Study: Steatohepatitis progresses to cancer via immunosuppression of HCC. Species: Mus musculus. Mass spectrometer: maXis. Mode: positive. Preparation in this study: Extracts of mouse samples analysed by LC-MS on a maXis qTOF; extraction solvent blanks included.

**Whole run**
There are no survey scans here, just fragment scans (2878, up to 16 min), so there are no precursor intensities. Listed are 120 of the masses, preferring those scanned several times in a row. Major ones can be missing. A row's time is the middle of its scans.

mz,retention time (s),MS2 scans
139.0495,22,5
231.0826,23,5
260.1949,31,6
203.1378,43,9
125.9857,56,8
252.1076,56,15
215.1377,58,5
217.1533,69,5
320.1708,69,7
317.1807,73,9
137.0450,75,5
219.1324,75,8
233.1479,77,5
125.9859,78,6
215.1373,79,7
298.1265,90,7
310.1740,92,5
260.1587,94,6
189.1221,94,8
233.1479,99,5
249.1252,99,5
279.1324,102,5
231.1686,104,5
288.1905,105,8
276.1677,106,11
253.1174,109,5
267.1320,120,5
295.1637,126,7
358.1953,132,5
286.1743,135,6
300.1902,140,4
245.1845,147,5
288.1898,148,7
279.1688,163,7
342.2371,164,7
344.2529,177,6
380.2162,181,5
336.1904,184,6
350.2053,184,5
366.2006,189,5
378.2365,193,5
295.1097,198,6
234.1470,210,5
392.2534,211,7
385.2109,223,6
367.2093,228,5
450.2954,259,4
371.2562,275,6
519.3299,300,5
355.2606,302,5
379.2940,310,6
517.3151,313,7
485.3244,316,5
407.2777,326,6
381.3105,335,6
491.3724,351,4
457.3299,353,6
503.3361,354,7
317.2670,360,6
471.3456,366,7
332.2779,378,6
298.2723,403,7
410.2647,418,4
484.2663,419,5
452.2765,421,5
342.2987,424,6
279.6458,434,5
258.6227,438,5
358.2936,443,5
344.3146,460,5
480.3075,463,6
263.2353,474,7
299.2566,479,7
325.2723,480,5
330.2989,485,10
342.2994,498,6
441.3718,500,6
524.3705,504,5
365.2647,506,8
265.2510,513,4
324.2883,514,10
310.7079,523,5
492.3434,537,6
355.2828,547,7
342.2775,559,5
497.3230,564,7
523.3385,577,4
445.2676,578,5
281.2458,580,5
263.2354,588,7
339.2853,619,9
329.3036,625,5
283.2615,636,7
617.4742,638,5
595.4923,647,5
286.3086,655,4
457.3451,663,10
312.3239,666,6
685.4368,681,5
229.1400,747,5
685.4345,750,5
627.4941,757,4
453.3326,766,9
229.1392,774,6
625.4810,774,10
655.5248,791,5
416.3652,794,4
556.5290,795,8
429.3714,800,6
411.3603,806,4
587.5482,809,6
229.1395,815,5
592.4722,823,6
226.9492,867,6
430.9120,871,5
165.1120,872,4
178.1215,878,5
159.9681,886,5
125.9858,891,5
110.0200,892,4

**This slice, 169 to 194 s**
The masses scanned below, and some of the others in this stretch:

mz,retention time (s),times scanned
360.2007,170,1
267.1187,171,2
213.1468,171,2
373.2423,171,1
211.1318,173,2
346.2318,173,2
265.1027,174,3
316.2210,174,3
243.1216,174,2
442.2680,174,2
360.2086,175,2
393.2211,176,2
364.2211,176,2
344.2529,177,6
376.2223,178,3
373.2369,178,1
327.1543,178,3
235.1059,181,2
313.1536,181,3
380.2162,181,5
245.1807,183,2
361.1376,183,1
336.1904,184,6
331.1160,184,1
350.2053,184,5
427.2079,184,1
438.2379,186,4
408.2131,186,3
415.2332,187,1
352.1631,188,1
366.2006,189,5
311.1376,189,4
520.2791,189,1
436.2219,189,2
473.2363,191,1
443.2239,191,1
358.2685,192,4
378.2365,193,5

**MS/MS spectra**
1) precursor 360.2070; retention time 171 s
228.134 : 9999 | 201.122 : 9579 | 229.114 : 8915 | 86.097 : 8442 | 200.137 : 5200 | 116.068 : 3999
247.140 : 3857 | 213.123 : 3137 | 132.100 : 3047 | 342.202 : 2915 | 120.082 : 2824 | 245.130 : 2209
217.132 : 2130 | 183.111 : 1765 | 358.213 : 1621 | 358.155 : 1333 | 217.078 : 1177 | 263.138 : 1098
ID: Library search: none. No confident formula. Low-mass fragments fit 86.097 C5H12N+. Possible markers: 86.097 (leucine or isoleucine immonium).

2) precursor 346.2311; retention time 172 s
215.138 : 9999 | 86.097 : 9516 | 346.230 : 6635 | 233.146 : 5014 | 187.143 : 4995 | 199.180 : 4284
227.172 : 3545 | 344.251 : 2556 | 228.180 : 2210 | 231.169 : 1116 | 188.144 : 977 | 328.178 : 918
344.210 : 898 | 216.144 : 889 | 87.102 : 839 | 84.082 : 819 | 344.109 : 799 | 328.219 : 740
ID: Assigned product ions: 328.219 C16H30N3O4+, 231.169 C11H23N2O3+, 215.138 C10H19N2O3+, 199.180 C11H23N2O+, 187.143 C9H19N2O2+, 86.097 C5H12N+. Tentatively Ile-Thr-Leu, CCC(C)C(N)C(=O)NC(C(=O)NC(CC(C)C)C(=O)O)C(C)O or a related isomer (C16H31N3O5, [M+H]+). (p = 0.50)

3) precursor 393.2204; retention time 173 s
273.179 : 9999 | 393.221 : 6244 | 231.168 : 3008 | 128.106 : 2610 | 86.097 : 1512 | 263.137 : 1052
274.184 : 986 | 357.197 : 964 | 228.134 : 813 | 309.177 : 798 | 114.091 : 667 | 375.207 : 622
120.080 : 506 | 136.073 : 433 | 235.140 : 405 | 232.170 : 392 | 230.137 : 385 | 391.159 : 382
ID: Tentative composition C17H33N2O8+. This ion alone may not settle the call. (p = 0.62)

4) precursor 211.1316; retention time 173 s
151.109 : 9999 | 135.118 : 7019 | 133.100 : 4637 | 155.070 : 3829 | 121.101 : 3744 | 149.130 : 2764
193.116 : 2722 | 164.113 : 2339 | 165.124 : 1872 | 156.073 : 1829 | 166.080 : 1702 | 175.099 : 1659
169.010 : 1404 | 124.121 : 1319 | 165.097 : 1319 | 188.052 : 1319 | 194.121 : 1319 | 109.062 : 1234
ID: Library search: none. No confident formula. Mass differences fit C4H8 to 155.070. Low-mass fragments fit 133.100 C10H13+, 121.101 C9H13+.

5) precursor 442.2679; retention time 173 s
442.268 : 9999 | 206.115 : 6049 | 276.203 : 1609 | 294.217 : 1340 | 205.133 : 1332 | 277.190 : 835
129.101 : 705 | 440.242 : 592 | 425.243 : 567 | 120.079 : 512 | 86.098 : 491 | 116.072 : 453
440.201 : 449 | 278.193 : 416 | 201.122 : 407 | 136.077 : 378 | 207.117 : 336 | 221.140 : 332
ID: Assigned product ions: 294.217 C16H28N3O2+, 206.115 C12H16NO2+. Ion C25H36N3O4+, likely [M+H]+ of C25H35N3O4; structure open. (p = 0.80). Likely class: Phenols.
Structure candidates for C25H35N3O4 [M+H]+, most likely first:
  NCCCCN(CCCNC(=O)CCc1ccc(O)cc1)C(=O)CCc1ccc(O)cc1 (in silico): 13%
  O=C(CCc1ccc(O)cc1)NCCCCNCCCNC(=O)CCc1ccc(O)cc1 (in silico): 5%
  something else: 82%

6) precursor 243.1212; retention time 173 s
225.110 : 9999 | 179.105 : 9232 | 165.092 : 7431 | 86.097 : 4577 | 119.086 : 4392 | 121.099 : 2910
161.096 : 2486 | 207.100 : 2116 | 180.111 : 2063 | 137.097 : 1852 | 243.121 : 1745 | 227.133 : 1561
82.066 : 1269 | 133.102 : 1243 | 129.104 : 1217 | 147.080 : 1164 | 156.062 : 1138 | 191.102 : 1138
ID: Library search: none. No confident formula. Mass differences fit H2O to 225.110, 2 H2O to 207.100, CH2O2 + H2O to 179.105. Low-mass fragments fit 86.097 C5H12N+. Possible markers: 86.097 (leucine or isoleucine immonium).

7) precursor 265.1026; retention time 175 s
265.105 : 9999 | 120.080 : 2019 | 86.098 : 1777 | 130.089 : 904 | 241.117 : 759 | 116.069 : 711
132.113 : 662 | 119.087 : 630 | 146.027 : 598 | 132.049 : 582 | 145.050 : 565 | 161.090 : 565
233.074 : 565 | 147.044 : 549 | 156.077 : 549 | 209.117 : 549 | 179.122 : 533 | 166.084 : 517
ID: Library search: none. No confident formula. Low-mass fragments fit 161.090 C6H13N2O3+, 116.069 C5H10NO2+.

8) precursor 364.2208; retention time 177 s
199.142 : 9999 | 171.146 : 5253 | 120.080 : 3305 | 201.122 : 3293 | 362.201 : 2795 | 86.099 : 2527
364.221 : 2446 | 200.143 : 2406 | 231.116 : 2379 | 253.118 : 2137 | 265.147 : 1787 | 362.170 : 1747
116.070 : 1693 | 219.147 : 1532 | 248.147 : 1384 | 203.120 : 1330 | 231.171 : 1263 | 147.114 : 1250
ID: Tentatively Phe-Val-Val, CC(C)C(NC(=O)C(NC(=O)C(N)Cc1ccccc1)C(C)C)C(=O)O or a related isomer (C19H29N3O4, [M+H]+). This scan alone may not settle the call. (p = 0.51).
Structure candidates for C19H29N3O4 [M+H]+, most likely first:
  Phe-Val-Val, CC(C)C(NC(=O)C(NC(=O)C(N)Cc1ccccc1)C(C)C)C(=O)O: 22%
  something else: 78%

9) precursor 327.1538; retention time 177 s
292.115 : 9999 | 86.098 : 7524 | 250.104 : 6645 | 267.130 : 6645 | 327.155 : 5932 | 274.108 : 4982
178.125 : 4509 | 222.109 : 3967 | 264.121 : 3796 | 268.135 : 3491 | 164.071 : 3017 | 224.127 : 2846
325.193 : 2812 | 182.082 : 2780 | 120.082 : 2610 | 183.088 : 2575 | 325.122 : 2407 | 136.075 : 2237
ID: Composition C15H23N2O6+; not identified further. This scan alone may not settle the call.

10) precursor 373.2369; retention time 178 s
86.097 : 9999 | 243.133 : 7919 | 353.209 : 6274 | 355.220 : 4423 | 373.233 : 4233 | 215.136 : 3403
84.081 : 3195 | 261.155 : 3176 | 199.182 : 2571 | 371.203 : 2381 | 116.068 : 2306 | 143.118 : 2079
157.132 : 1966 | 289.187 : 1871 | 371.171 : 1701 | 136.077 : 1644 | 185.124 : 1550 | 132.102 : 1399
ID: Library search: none. No confident formula. Low-mass fragments fit 143.118 C7H15N2O+, 86.097 C5H12N+, 84.081 C5H10N+. Possible markers: 86.097 (leucine or isoleucine immonium), 84.081 (lysine or pipecolate immonium).

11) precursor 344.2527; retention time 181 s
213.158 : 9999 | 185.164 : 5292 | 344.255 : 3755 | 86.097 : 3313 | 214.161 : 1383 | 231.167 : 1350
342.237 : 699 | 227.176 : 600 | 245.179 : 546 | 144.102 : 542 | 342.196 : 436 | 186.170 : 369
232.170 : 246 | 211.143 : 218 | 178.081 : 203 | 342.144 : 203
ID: Peaks explained: 227.176 C12H23N2O2+, 213.158 C11H21N2O2+, 185.164 C10H21N2O+, 144.102 C7H14NO2+, 86.097 C5H12N+. Tentatively Ile-Val-Leu, CCC(C)C(N)C(=O)NC(C(=O)NC(CC(C)C)C(=O)O)C(C)C or a related isomer (C17H33N3O4, [M+H]+). (p = 0.51)

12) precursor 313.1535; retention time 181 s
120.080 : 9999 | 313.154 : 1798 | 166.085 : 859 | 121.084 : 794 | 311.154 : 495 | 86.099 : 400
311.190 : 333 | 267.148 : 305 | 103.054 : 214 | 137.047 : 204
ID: Fragment formulas: 166.085 C9H12NO2+, 120.080 C8H10N+. Phe-Phe, NC(Cc1ccccc1)C(=O)NC(Cc1ccccc1)C(=O)O or a close isomer (C18H20N2O3, [M+H]+). (p = 0.91)

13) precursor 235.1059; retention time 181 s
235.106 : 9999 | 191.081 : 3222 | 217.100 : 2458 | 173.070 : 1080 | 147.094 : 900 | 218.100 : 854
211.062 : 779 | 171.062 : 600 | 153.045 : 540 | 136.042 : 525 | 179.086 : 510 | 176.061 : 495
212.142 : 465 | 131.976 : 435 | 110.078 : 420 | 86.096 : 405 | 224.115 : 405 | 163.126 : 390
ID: Fragments: 191.081 C10H11N2O2+, 173.070 C10H9N2O+. Tentative composition C12H15N2O3+.

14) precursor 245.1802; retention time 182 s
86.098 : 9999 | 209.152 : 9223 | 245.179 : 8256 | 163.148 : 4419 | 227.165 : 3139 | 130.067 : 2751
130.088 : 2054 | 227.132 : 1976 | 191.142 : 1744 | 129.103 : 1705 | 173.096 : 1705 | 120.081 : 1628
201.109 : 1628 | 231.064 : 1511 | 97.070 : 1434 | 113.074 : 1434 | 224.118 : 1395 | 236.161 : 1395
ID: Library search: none. No confident formula.

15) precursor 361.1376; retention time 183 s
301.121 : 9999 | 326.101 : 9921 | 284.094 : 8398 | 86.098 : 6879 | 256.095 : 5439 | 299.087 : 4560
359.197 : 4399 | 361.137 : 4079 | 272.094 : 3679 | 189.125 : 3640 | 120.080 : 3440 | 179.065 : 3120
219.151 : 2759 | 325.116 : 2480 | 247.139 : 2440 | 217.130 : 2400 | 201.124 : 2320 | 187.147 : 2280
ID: Tentative composition C18H21N2O6+. This scan alone may not settle the call.

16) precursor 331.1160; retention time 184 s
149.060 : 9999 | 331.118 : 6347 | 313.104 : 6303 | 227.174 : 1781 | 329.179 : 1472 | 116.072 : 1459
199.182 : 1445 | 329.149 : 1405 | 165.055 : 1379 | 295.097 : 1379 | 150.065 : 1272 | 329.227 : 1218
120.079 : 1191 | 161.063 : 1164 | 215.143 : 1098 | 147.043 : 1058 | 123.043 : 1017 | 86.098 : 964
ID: Ion C18H19O6+, likely [M+H]+ of C18H18O6; structure open. (p = 0.81)

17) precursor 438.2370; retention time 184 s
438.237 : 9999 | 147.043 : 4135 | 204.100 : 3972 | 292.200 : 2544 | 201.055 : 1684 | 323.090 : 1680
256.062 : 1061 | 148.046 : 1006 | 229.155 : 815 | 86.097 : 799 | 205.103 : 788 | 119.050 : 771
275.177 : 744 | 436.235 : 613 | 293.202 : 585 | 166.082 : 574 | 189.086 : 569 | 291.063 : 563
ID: Tentatively Dicoumaroyl Spermidine, O=C(C=Cc1ccc(O)cc1)NCCCCNCCCNC(=O)C=Cc1ccc(O)cc1 (C25H31N3O4, [M+H]+). (p = 0.50).
Structure candidates for C25H31N3O4 [M+H]+, most likely first:
  Dicoumaroyl Spermidine, O=C(C=Cc1ccc(O)cc1)NCCCCNCCCNC(=O)C=Cc1ccc(O)cc1: 50%
  O=C1CC(c2ccc(O)cc2)NCCCN(C(=O)C=Cc2ccc(O)cc2)CCCCN1: 18%
  something else: 32%

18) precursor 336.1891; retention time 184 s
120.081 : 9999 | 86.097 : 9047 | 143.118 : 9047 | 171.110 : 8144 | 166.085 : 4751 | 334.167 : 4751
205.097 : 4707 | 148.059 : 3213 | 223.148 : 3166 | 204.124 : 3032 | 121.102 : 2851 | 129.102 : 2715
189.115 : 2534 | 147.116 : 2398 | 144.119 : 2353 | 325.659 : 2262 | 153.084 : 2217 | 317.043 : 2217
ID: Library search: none. No confident formula. Low-mass fragments fit 147.116 C11H15+, 120.081 C8H10N+, 86.097 C5H12N+. Possible markers: 120.081 (phenylalanine immonium), 86.097 (leucine or isoleucine immonium).

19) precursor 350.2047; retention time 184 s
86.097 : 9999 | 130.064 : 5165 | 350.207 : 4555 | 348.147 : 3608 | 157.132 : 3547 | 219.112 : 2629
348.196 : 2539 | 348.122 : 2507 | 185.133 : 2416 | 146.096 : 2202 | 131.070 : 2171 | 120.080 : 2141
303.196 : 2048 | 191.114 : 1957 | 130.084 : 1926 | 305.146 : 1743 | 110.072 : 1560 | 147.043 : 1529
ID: Tentatively Ala-Leu-Phe, CC(C)CC(NC(=O)C(C)N)C(=O)NC(Cc1ccccc1)C(=O)O or a related isomer (C18H27N3O4, [M+H]+). This scan alone may not settle the call. (p = 0.52).
Structure candidates for C18H27N3O4 [M+H]+, most likely first:
  Ala-Leu-Phe, CC(C)CC(NC(=O)C(C)N)C(=O)NC(Cc1ccccc1)C(=O)O: 33%
  Ala-Ile-Phe, CCC(C)C(NC(=O)C(C)N)C(=O)NC(Cc1ccccc1)C(=O)O: 3%
  Ala-Phe-Leu, CC(C)CC(NC(=O)C(Cc1ccccc1)NC(=O)C(C)N)C(=O)O: 3%
  something else: 61%

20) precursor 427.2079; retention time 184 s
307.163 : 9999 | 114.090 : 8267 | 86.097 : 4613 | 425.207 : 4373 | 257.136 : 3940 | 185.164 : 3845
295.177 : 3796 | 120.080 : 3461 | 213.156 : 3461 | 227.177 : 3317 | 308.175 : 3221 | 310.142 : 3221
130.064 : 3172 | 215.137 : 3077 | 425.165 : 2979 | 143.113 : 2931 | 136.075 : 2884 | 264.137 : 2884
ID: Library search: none. No confident formula. Low-mass fragments fit 86.097 C5H12N+. Possible markers: 86.097 (leucine or isoleucine immonium).

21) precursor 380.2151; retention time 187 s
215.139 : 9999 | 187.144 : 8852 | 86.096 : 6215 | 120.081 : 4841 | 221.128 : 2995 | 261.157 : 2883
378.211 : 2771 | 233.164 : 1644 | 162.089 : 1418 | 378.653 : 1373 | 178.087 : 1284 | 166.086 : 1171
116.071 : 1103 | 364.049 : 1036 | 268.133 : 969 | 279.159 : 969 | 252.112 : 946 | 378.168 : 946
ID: Ion C19H30N3O5+, likely [M+H]+ of C19H29N3O5; structure open. This scan alone may not settle the call. (p = 0.92)

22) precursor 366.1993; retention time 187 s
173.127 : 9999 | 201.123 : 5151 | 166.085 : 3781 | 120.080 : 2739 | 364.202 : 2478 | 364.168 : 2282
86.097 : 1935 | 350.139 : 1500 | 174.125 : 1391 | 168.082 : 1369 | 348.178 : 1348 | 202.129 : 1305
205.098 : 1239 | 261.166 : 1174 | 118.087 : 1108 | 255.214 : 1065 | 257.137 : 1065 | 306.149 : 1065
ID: Assigned ions: 201.123 C9H17N2O3+, 173.127 C8H17N2O2+, 166.085 C9H12NO2+. Tentative composition C18H28N3O5+. (p = 0.58).
Structure candidates for C18H27N3O5 [M+H]+, most likely first:
  Ser-Leu-Phe, CC(C)CC(NC(=O)C(N)CO)C(=O)NC(Cc1ccccc1)C(=O)O: 18%
  Ser-Ile-Phe, CCC(C)C(NC(=O)C(N)CO)C(=O)NC(Cc1ccccc1)C(=O)O: 14%
  Leu-Ser-Phe, CC(C)CC(N)C(=O)NC(CO)C(=O)NC(Cc1ccccc1)C(=O)O: 8%
  something else: 60%

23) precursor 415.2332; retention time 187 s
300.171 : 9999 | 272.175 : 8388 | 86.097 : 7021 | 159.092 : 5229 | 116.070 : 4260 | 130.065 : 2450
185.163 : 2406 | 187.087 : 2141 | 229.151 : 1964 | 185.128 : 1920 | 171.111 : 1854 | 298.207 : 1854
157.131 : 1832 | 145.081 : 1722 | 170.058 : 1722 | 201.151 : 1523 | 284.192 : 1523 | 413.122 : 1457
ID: Assigned product ions: 272.175 C16H22N3O+, 187.087 C11H11N2O+, 185.163 C10H21N2O+, 130.065 C9H8N+, 116.070 C5H10NO2+, 86.097 C5H12N+. Tentative composition C22H31N4O4+. (p = 0.58).
Structure candidates for C22H30N4O4 [M+H]+, most likely first:
  CC(C)CC(N)C(=O)NC(Cc1c[nH]c2ccccc12)C(=O)N1CCCC1C(=O)O: 18%
  CC(C)CC(NC(=O)C(N)Cc1c[nH]c2ccccc12)C(=O)N1CCCC1C(=O)O: 13%
  CCC(C)C(N)C(=O)NC(Cc1c[nH]c2ccccc12)C(=O)N1CCCC1C(=O)O: 13%
  CCC(C)C(NC(=O)C(N)Cc1c[nH]c2ccccc12)C(=O)N1CCCC1C(=O)O: 12%
  something else: 44%

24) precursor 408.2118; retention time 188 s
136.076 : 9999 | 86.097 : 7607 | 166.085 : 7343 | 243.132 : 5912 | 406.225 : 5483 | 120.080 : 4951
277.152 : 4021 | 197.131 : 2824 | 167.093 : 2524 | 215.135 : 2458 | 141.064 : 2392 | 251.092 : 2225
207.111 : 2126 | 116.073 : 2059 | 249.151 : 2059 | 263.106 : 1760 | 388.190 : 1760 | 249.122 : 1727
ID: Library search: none. No confident formula. Low-mass fragments fit 136.076 C8H10NO+, 86.097 C5H12N+. Possible markers: 136.076 (tyrosine immonium), 86.097 (leucine or isoleucine immonium).

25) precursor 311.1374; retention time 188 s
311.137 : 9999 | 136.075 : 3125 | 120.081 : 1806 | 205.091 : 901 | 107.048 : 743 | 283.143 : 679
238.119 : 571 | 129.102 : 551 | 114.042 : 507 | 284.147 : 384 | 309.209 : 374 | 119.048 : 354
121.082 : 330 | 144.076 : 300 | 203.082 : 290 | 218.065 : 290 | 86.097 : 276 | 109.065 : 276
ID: Fragment formulas: 283.143 C17H19N2O2+, 136.075 C8H10NO+, 129.102 C6H13N2O+, 120.081 C8H10N+, 119.048 C8H7O+, 107.048 C7H7O+. Ion C18H19N2O3+, likely [M+H]+ of C18H18N2O3; structure open. (p = 0.89).
Structure candidates, most likely first:
  cyclo(L-Tyr-Phe), O=C1NC(Cc2ccc(O)cc2)C(=O)NC1Cc1ccccc1 as [M+H]+: 29%
  Tyr-Phe, NC(Cc1ccc(O)cc1)C(=O)NC(Cc1ccccc1)C(=O)O as [M+H-H2O]+: 8%
  something else: 63%

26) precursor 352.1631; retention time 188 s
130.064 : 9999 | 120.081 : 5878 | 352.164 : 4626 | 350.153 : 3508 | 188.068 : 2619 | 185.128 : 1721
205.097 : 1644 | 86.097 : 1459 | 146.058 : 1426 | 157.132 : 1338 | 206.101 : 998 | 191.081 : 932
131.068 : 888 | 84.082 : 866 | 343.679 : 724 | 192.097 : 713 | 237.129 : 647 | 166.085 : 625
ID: Fragment formulas: 130.064 C9H8N+, 120.081 C8H10N+. Ion C20H22N3O3+, likely [M+H]+ of C20H21N3O3; structure open. (p = 0.84).
Structure candidates for C20H21N3O3 [M+H]+, most likely first:
  H-phe-trp-oh, NC(Cc1ccccc1)C(=O)NC(Cc1c[nH]c2ccccc12)C(=O)O: 14%
  something else: 86%

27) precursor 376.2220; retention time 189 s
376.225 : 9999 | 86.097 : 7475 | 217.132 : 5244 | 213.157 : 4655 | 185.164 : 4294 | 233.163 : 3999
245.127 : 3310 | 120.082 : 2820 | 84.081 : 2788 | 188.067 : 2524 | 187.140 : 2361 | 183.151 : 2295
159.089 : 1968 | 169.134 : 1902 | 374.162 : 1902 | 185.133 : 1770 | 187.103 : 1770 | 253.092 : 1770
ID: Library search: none. Candidate ion formulas, none certain: C20H30N3O4+ 0.17. Low-mass fragments fit 86.097 C5H12N+, 84.081 C5H10N+. Possible markers: 86.097 (leucine or isoleucine immonium), 84.081 (lysine or pipecolate immonium).

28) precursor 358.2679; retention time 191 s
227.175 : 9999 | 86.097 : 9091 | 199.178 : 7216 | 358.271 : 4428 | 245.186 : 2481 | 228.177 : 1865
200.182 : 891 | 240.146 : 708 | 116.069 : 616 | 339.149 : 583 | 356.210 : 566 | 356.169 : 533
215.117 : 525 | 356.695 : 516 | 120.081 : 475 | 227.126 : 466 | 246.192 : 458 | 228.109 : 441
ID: Assigned ions: 245.186 C12H25N2O3+, 227.175 C12H23N2O2+, 116.069 C5H10NO2+, 86.097 C5H12N+. Ion C18H36N3O4+, likely [M+H]+ of C18H35N3O4; structure open. (p = 0.96).
Structure candidates for C18H35N3O4 [M+H]+, most likely first:
  Leu-leu-leu, CC(C)CC(N)C(=O)NC(CC(C)C)C(=O)NC(CC(C)C)C(=O)O: 14%
  Ile-Ile-Ile, CCC(C)C(N)C(=O)NC(C(=O)NC(C(=O)O)C(C)CC)C(C)CC: 4%
  Ile-Leu-Leu, CCC(C)C(N)C(=O)NC(CC(C)C)C(=O)NC(CC(C)C)C(=O)O: 3%
  Leu-Ile-Leu, CCC(C)C(NC(=O)C(N)CC(C)C)C(=O)NC(CC(C)C)C(=O)O: 3%
  something else: 76%

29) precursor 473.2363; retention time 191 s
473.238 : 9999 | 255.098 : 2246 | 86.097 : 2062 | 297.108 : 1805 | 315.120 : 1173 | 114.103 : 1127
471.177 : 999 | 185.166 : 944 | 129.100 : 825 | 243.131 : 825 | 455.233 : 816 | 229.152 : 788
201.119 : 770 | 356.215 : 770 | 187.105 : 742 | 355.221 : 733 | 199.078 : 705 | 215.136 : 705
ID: Tentative composition C24H33N4O6+. The call may need more than this one scan. (p = 0.51)

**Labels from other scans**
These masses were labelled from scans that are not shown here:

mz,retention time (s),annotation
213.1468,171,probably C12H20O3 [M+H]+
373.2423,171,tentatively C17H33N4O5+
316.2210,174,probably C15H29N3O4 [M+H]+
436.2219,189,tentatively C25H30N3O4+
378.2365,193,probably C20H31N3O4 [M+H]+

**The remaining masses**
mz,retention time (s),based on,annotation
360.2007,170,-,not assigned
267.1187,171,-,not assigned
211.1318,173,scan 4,not assigned
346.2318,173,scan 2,"tentatively Ile-Thr-Leu or an isomer, C16H31N3O5 [M+H]+"
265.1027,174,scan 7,not assigned
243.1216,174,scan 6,not assigned
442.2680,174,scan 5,probably C25H35N3O4 [M+H]+
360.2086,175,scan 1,not assigned
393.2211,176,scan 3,tentatively C17H33N2O8+
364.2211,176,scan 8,"tentatively Phe-Val-Val or an isomer, C19H29N3O4 [M+H]+"
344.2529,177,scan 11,"tentatively Ile-Val-Leu or an isomer, C17H33N3O4 [M+H]+"
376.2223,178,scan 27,not assigned
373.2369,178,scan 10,not assigned
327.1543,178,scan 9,probably C15H23N2O6+
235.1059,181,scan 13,tentatively C12H15N2O3+
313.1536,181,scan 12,"Phe-Phe or an isomer, C18H20N2O3 [M+H]+"
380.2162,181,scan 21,probably C19H29N3O5 [M+H]+
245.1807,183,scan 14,not assigned
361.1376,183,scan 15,tentatively C18H21N2O6+
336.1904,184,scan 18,not assigned
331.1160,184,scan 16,probably C18H18O6 [M+H]+
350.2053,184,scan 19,"tentatively Ala-Leu-Phe or an isomer, C18H27N3O4 [M+H]+"
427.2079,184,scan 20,not assigned
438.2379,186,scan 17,"tentatively Dicoumaroyl Spermidine, C25H31N3O4 [M+H]+"
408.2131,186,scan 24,not assigned
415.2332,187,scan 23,tentatively C22H31N4O4+
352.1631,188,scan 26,probably C20H21N3O3 [M+H]+
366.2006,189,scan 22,tentatively C18H28N3O5+
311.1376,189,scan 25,probably C18H18N2O3 [M+H]+
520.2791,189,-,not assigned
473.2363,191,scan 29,tentatively C24H33N4O6+
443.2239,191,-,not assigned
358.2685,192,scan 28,probably C18H35N3O4 [M+H]+